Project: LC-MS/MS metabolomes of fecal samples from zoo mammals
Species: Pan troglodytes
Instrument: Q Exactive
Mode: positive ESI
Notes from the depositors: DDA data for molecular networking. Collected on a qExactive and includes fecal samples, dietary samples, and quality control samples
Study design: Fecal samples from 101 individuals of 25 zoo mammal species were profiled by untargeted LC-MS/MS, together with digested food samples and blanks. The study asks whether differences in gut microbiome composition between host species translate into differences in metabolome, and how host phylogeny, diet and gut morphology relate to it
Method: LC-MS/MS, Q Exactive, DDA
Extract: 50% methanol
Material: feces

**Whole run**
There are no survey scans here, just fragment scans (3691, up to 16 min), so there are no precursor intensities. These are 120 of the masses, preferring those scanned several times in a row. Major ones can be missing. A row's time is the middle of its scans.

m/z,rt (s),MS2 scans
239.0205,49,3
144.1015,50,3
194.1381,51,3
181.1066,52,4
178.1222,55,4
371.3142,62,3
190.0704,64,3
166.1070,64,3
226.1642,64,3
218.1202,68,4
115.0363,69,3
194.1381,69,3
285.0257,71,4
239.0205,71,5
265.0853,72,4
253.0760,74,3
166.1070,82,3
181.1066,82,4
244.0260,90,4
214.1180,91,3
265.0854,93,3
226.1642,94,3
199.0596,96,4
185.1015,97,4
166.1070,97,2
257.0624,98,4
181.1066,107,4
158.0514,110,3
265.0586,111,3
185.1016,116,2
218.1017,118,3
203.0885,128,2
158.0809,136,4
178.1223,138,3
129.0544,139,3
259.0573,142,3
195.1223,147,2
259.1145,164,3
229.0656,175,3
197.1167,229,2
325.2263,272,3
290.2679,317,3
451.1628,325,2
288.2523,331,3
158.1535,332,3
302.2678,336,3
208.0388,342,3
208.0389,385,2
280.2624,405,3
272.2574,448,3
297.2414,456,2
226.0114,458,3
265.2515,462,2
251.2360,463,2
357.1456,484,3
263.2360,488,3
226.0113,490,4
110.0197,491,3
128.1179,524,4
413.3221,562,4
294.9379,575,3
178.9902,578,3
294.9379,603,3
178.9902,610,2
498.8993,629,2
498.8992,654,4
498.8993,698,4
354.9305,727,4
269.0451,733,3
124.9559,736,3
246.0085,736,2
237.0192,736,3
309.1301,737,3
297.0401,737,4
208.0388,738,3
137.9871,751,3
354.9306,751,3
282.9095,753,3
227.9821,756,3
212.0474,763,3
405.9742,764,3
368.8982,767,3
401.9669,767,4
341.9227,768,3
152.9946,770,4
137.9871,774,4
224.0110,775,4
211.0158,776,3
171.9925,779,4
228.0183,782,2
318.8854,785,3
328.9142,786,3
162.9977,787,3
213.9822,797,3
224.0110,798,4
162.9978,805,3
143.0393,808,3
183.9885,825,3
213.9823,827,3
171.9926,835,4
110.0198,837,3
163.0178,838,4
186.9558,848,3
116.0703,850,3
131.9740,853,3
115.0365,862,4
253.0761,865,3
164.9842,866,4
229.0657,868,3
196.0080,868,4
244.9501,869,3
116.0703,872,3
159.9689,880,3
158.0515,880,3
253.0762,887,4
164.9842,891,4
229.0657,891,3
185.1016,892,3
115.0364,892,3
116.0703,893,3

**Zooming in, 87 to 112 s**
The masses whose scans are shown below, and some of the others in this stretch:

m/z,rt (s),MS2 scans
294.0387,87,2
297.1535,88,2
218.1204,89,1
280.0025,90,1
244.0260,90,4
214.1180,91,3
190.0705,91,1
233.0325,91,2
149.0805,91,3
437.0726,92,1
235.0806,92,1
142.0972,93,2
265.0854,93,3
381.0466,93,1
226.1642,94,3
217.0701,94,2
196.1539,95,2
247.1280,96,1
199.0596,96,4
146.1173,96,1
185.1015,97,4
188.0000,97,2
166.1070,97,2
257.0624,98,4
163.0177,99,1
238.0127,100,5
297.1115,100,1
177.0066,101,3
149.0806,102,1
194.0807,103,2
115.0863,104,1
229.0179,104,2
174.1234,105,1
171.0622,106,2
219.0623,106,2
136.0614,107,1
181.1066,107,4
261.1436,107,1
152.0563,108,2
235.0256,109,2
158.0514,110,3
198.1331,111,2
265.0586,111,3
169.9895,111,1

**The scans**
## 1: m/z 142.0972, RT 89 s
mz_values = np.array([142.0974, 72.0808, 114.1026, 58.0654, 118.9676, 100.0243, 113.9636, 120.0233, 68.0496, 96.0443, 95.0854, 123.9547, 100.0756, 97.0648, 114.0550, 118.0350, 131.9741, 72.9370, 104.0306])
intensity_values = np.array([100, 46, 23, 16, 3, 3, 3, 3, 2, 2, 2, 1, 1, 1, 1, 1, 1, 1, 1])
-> Ion formula C6H12N3O+; adduct and structure open. (p = 0.95).
Peak formulas, by exact mass: 142.0974 C6H12N3O+ precursor; 114.1026 C5H12N3+ (CO lost); 96.0443 C5H6NO+ (CH6N2 lost); 72.0808 C4H10N+ (C2H2N2O lost); 68.0496 C4H6N+ (C2H6N2O lost); 58.0654 C3H8N+ (C3H4N2O lost)
Ranked candidates for C6H11N3O [M+H]+: 2-imino-1,5,5-trimethylimidazolidin-4-one, CN1C(=N)NC(=O)C1(C)C, p=0.31; other, p=0.69

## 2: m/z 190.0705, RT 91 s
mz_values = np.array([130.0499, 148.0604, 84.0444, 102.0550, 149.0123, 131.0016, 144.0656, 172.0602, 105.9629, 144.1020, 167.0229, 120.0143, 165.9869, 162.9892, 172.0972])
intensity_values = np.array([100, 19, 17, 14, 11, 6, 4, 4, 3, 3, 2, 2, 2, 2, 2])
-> [M+H]+ of N-acetyl-dl-glutamic acid (C7H11NO5); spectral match. CC(=O)NC(CCC(=O)O)C(=O)O A positional isomer or stereoisomer could give the same spectrum. (Organic acids and derivatives > Carboxylic acids and derivatives).
Peak formulas, by exact mass: 172.0602 C7H10NO4+ (H2O lost); 148.0604 C5H10NO4+ (C2H2O lost); 144.0656 C6H10NO3+ (CH2O2 lost); 130.0499 C5H8NO3+ (C2H4O2 lost); 102.0550 C4H8NO2+ (C3H4O3 lost); 84.0444 C4H6NO+ (C3H6O4 lost)

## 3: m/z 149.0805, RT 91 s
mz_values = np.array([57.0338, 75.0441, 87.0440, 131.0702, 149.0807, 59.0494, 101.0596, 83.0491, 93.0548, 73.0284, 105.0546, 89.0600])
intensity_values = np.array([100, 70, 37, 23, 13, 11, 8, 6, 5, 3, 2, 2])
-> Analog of Ethylene glycol diglycidyl ether (C(COCC1CO1)OCC1CO1); mass difference -26.0157, -C2H2. Likely C6H12O4, observed as [M+H]+. Likely change: C2H2 fewer. The scaffold is a hypothesis.
Peak formulas, by exact mass: 149.0807 C6H13O4+ precursor; 131.0702 C6H11O3+ (H2O lost); 105.0546 C4H9O3+ (C2H4O lost); 101.0596 C5H9O2+ (CH4O2 lost); 93.0548 C3H9O3+ (C3H4O lost); 89.0600 C4H9O2+ (C2H4O2 lost); 87.0440 C4H7O2+ (C2H6O2 lost); 83.0491 C5H7O+; 75.0441 C3H7O2+ (C3H6O2 lost); 73.0284 C3H5O2+ (C3H8O2 lost); 59.0494 C3H7O+ (C3H6O3 lost); 57.0338 C3H5O+ (C3H8O3 lost)

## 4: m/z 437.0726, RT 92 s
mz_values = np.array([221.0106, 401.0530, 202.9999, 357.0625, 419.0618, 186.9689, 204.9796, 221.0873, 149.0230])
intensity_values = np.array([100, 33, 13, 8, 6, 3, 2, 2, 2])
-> Formula candidates: C14H24NaO10P2+ 0.37. Mass differences fit 2 H2O to 401.0530.

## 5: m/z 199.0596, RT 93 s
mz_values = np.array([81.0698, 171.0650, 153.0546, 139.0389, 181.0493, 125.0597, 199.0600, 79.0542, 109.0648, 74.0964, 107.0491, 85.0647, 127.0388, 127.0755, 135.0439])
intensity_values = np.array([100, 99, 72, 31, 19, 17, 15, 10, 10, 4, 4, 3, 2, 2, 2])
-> Ion formula C9H11O5+; adduct and structure open. (p = 1.00).
Peak formulas, by exact mass: 199.0600 C9H11O5+ precursor; 181.0493 C9H9O4+ (H2O lost); 171.0650 C8H11O4+ (CO lost); 153.0546 C8H9O3+ (CH2O2 lost); 139.0389 C7H7O3+ (C2H4O2 lost); 125.0597 C7H9O2+ (C2H2O3 lost); 109.0648 C7H9O+ (C2H2O4 lost); 107.0491 C7H7O+ (C2H4O4 lost); 81.0698 C6H9+ (C3H2O5 lost); 79.0542 C6H7+ (C3H4O5 lost)

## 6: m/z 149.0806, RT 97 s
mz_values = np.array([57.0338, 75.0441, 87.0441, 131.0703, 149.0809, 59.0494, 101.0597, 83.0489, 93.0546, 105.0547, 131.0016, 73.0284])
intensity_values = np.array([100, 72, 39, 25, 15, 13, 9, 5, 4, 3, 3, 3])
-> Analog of Ethylene glycol diglycidyl ether (C(COCC1CO1)OCC1CO1); mass difference -26.0157, -C2H2. Ion C6H13O4+, neutral C6H12O4. Suggests C2H2 fewer. The scaffold is a hypothesis.
Peak formulas, by exact mass: 149.0809 C6H13O4+ precursor; 131.0703 C6H11O3+ (H2O lost); 105.0547 C4H9O3+ (C2H4O lost); 101.0597 C5H9O2+ (CH4O2 lost); 93.0546 C3H9O3+ (C3H4O lost); 87.0441 C4H7O2+ (C2H6O2 lost); 83.0489 C5H7O+; 75.0441 C3H7O2+ (C3H6O2 lost); 73.0284 C3H5O2+ (C3H8O2 lost); 59.0494 C3H7O+ (C3H6O3 lost); 57.0338 C3H5O+ (C3H8O3 lost)

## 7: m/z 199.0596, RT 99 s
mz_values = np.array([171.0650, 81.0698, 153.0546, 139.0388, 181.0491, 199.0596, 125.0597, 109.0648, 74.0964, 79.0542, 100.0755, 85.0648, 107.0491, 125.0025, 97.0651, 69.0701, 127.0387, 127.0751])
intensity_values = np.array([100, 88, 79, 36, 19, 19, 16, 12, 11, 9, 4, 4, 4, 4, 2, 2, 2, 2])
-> Ion formula C9H11O5+; adduct and structure open. (p = 1.00).
Peak formulas, by exact mass: 199.0596 C9H11O5+ precursor; 181.0491 C9H9O4+ (H2O lost); 171.0650 C8H11O4+ (CO lost); 153.0546 C8H9O3+ (CH2O2 lost); 139.0388 C7H7O3+ (C2H4O2 lost); 125.0597 C7H9O2+ (C2H2O3 lost); 109.0648 C7H9O+ (C2H2O4 lost); 81.0698 C6H9+ (C3H2O5 lost); 79.0542 C6H7+ (C3H4O5 lost)

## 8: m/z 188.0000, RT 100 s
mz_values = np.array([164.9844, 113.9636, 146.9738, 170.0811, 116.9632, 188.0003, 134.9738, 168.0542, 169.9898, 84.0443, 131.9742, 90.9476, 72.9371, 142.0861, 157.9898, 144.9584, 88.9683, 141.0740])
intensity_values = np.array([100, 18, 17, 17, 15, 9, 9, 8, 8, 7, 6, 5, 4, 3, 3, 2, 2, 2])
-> Likely inorganic or metal-containing ion. (p = 0.80)

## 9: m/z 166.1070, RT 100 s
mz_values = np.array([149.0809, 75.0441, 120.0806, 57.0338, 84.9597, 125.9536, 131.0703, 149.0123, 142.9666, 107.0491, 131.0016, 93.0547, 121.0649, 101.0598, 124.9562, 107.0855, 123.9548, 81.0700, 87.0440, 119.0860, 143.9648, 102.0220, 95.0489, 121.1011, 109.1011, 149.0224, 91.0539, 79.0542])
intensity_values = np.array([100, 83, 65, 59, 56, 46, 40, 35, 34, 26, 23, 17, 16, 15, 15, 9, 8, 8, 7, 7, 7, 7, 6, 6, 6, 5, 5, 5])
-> Ion formula C6H16NO4+; adduct and structure open.

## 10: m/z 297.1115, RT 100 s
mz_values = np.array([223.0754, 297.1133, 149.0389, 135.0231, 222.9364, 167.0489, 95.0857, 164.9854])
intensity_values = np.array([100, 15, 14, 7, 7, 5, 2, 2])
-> Precursor ion composition C18H17O4+; no structure assigned.
Peak formulas, by exact mass: 297.1133 C18H17O4+ precursor; 223.0754 C15H11O2+ (C3H6O2 lost); 167.0489 C12H7O+ (C6H10O3 lost)

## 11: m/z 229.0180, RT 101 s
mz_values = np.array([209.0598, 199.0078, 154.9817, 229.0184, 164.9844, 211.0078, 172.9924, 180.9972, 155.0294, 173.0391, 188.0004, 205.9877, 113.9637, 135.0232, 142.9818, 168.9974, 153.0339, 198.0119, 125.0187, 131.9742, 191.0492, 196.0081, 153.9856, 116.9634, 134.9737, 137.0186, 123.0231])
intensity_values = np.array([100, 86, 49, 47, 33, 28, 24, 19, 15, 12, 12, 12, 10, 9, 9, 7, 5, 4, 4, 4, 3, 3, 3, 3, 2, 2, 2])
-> Mass differences fit H2O to 211.0078, CH2O to 199.0078.

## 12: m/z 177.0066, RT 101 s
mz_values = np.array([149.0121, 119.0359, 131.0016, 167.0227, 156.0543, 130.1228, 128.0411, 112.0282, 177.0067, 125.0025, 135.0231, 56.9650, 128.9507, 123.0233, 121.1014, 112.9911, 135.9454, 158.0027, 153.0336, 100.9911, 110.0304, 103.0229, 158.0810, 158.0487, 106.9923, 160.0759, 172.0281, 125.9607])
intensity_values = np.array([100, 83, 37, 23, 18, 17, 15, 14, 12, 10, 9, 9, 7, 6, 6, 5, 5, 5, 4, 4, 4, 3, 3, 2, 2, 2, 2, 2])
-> Likely metal adduct ion. A better scan would help confirm this. (p = 0.82)

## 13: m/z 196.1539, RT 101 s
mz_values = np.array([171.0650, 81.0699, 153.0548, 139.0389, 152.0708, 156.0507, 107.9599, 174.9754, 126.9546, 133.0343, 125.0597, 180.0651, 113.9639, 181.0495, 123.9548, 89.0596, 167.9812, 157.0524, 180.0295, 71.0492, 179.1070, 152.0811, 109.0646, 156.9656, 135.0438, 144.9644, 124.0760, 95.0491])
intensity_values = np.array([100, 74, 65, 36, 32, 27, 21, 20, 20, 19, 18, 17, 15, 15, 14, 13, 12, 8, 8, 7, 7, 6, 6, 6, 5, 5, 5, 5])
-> Ion formula probably C8H22NO4+. This spectrum alone may not be enough to confirm it. Much of the strong signal is not assigned to this ion.

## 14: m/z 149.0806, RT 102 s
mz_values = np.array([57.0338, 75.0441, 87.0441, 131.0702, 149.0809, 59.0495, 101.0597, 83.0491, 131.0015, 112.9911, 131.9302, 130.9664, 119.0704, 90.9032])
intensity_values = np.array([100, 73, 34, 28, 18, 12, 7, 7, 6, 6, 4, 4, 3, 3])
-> Level 3: related to the [M+H]+ ion of Ethylene glycol diglycidyl ether, C(COCC1CO1)OCC1CO1, with -C2H2 (-26.0157 Da). That gives C6H12O4 ([M+H]+). The scaffold is a hypothesis.
Peak formulas, by exact mass: 149.0809 C6H13O4+ precursor; 131.0702 C6H11O3+ (H2O lost); 119.0704 C5H11O3+ (CH2O lost); 101.0597 C5H9O2+ (CH4O2 lost); 87.0441 C4H7O2+ (C2H6O2 lost); 83.0491 C5H7O+; 75.0441 C3H7O2+ (C3H6O2 lost); 59.0495 C3H7O+ (C3H6O3 lost); 57.0338 C3H5O+ (C3H8O3 lost)

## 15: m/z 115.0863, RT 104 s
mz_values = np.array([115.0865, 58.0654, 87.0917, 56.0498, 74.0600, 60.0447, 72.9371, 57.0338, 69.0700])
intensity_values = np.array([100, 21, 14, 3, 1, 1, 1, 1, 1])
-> Tentatively 1,3-Dimethyl-2-imidazolidinone, CN1CCN(C)C1=O (C5H10N2O, [M+H]+). (p = 0.68).
Peak formulas, by exact mass: 115.0865 C5H11N2O+ precursor; 87.0917 C4H11N2+ (CO lost); 58.0654 C3H8N+ (C2H3NO lost); 56.0498 C3H6N+ (C2H5NO lost)
Ranked candidates for C5H10N2O [M+H]+: 1,3-Dimethyl-2-imidazolidinone, CN1CCN(C)C1=O, p=0.68; 1-methylpiperazin-2-one, CN1CCNCC1=O, p=0.07; other, p=0.25

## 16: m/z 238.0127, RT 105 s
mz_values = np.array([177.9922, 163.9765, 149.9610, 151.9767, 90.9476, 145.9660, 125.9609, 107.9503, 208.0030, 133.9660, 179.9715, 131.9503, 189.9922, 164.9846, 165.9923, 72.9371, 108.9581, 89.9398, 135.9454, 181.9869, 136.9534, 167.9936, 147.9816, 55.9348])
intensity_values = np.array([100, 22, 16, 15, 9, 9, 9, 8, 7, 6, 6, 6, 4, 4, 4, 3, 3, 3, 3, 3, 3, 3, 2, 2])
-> Likely inorganic or metal-containing ion. (p = 0.80)

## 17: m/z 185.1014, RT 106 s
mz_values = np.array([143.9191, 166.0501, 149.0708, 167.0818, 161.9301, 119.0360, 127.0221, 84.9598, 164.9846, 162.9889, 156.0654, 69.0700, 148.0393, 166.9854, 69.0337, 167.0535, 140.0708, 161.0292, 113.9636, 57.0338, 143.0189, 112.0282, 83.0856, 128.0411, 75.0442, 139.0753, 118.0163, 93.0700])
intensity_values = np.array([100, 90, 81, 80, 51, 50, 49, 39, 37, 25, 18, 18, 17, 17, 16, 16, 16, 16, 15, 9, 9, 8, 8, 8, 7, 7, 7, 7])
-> Fragments with one fitting formula: 93.0700 C7H9+, 83.0856 C6H11+, 69.0700 C5H9+, 69.0337 C4H5O+, 57.0338 C3H5O+.

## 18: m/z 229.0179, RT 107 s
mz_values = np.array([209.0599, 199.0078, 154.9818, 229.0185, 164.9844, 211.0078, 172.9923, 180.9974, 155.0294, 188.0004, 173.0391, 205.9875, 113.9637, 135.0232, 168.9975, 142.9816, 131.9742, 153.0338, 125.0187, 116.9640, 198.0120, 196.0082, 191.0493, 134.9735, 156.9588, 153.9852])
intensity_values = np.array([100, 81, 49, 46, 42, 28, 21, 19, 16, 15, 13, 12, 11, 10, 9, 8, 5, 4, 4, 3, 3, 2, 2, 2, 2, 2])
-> Mass differences fit H2O to 211.0078, CH2O to 199.0078.

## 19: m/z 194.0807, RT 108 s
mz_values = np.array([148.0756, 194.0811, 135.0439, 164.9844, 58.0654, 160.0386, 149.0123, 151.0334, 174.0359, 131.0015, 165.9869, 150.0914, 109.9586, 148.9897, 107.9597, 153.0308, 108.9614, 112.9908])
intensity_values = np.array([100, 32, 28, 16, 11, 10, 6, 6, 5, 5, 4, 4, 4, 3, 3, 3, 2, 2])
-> Ion formula C10H12NO3+; adduct and structure open. This ion alone may not settle the call. (p = 0.94).
Peak formulas, by exact mass: 194.0811 C10H12NO3+ precursor; 160.0386 C9H6NO2+; 150.0914 C9H12NO+ (CO2 lost); 148.0756 C9H10NO+ (CH2O2 lost); 135.0439 C8H7O2+ (C2H5NO lost); 58.0654 C3H8N+ (C7H4O3 lost)

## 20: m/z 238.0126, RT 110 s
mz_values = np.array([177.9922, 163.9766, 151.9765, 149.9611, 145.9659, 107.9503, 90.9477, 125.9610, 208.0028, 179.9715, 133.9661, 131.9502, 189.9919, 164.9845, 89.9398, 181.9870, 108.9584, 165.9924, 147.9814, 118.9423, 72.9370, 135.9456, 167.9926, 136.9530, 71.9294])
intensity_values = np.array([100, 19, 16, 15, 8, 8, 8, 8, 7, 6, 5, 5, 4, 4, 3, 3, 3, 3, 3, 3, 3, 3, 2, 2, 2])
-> Likely inorganic or metal-containing ion. (p = 0.80)

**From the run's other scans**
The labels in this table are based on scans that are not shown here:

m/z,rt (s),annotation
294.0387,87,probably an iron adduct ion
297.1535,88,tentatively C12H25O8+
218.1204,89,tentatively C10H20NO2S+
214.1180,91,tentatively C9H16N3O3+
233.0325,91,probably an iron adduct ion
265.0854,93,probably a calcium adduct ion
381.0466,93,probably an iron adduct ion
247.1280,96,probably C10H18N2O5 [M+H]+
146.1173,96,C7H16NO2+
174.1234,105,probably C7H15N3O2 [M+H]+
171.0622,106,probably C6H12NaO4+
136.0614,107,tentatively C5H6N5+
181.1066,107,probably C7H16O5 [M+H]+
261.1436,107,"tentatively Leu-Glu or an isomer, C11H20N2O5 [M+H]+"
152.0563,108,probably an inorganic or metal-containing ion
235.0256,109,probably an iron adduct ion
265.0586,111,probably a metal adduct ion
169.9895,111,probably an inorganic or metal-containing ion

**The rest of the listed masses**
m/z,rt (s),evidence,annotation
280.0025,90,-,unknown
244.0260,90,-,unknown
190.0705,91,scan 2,"putatively N-acetyl-dl-glutamic acid, C7H11NO5 [M+H]+"
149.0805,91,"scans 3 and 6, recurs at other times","probably C6H12O4 [M+H]+ (perhaps background, or a peak's tail)"
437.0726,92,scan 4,unknown
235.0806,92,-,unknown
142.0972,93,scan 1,C6H12N3O+
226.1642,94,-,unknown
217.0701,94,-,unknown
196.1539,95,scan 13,tentatively C8H22NO4+ (the spectrum may be mixed)
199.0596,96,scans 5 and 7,C9H11O5+
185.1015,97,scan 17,unknown
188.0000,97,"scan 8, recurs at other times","probably an inorganic or metal-containing ion (perhaps background, or a peak's tail)"
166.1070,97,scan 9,probably C6H16NO4+
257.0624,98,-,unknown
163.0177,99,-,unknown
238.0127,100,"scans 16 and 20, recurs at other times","probably an inorganic or metal-containing ion (perhaps background, or a peak's tail)"
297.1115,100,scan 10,C18H17O4+
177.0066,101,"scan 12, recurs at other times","probably a metal adduct ion (perhaps background, or a peak's tail)"
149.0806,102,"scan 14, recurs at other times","probably C6H12O4 [M+H]+ (perhaps background, or a peak's tail)"
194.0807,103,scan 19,probably C10H12NO3+
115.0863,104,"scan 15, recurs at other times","tentatively 1,3-Dimethyl-2-imidazolidinone, C5H10N2O [M+H]+ (perhaps background, or a peak's tail)"
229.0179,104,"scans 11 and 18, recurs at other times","unknown (perhaps background, or a peak's tail)"
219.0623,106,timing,probably [M+K]+ of the molecule that gives 181.1066 (C7H16O5)
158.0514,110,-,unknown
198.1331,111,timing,probably [M+NH4]+ of the molecule that gives 181.1066 (C7H16O5)

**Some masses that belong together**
- At 107 s, 3 masses probably come from one molecule, C7H16O5: 181.1066 [M+H]+, 198.1331 [M+NH4]+ and 219.0623 [M+K]+.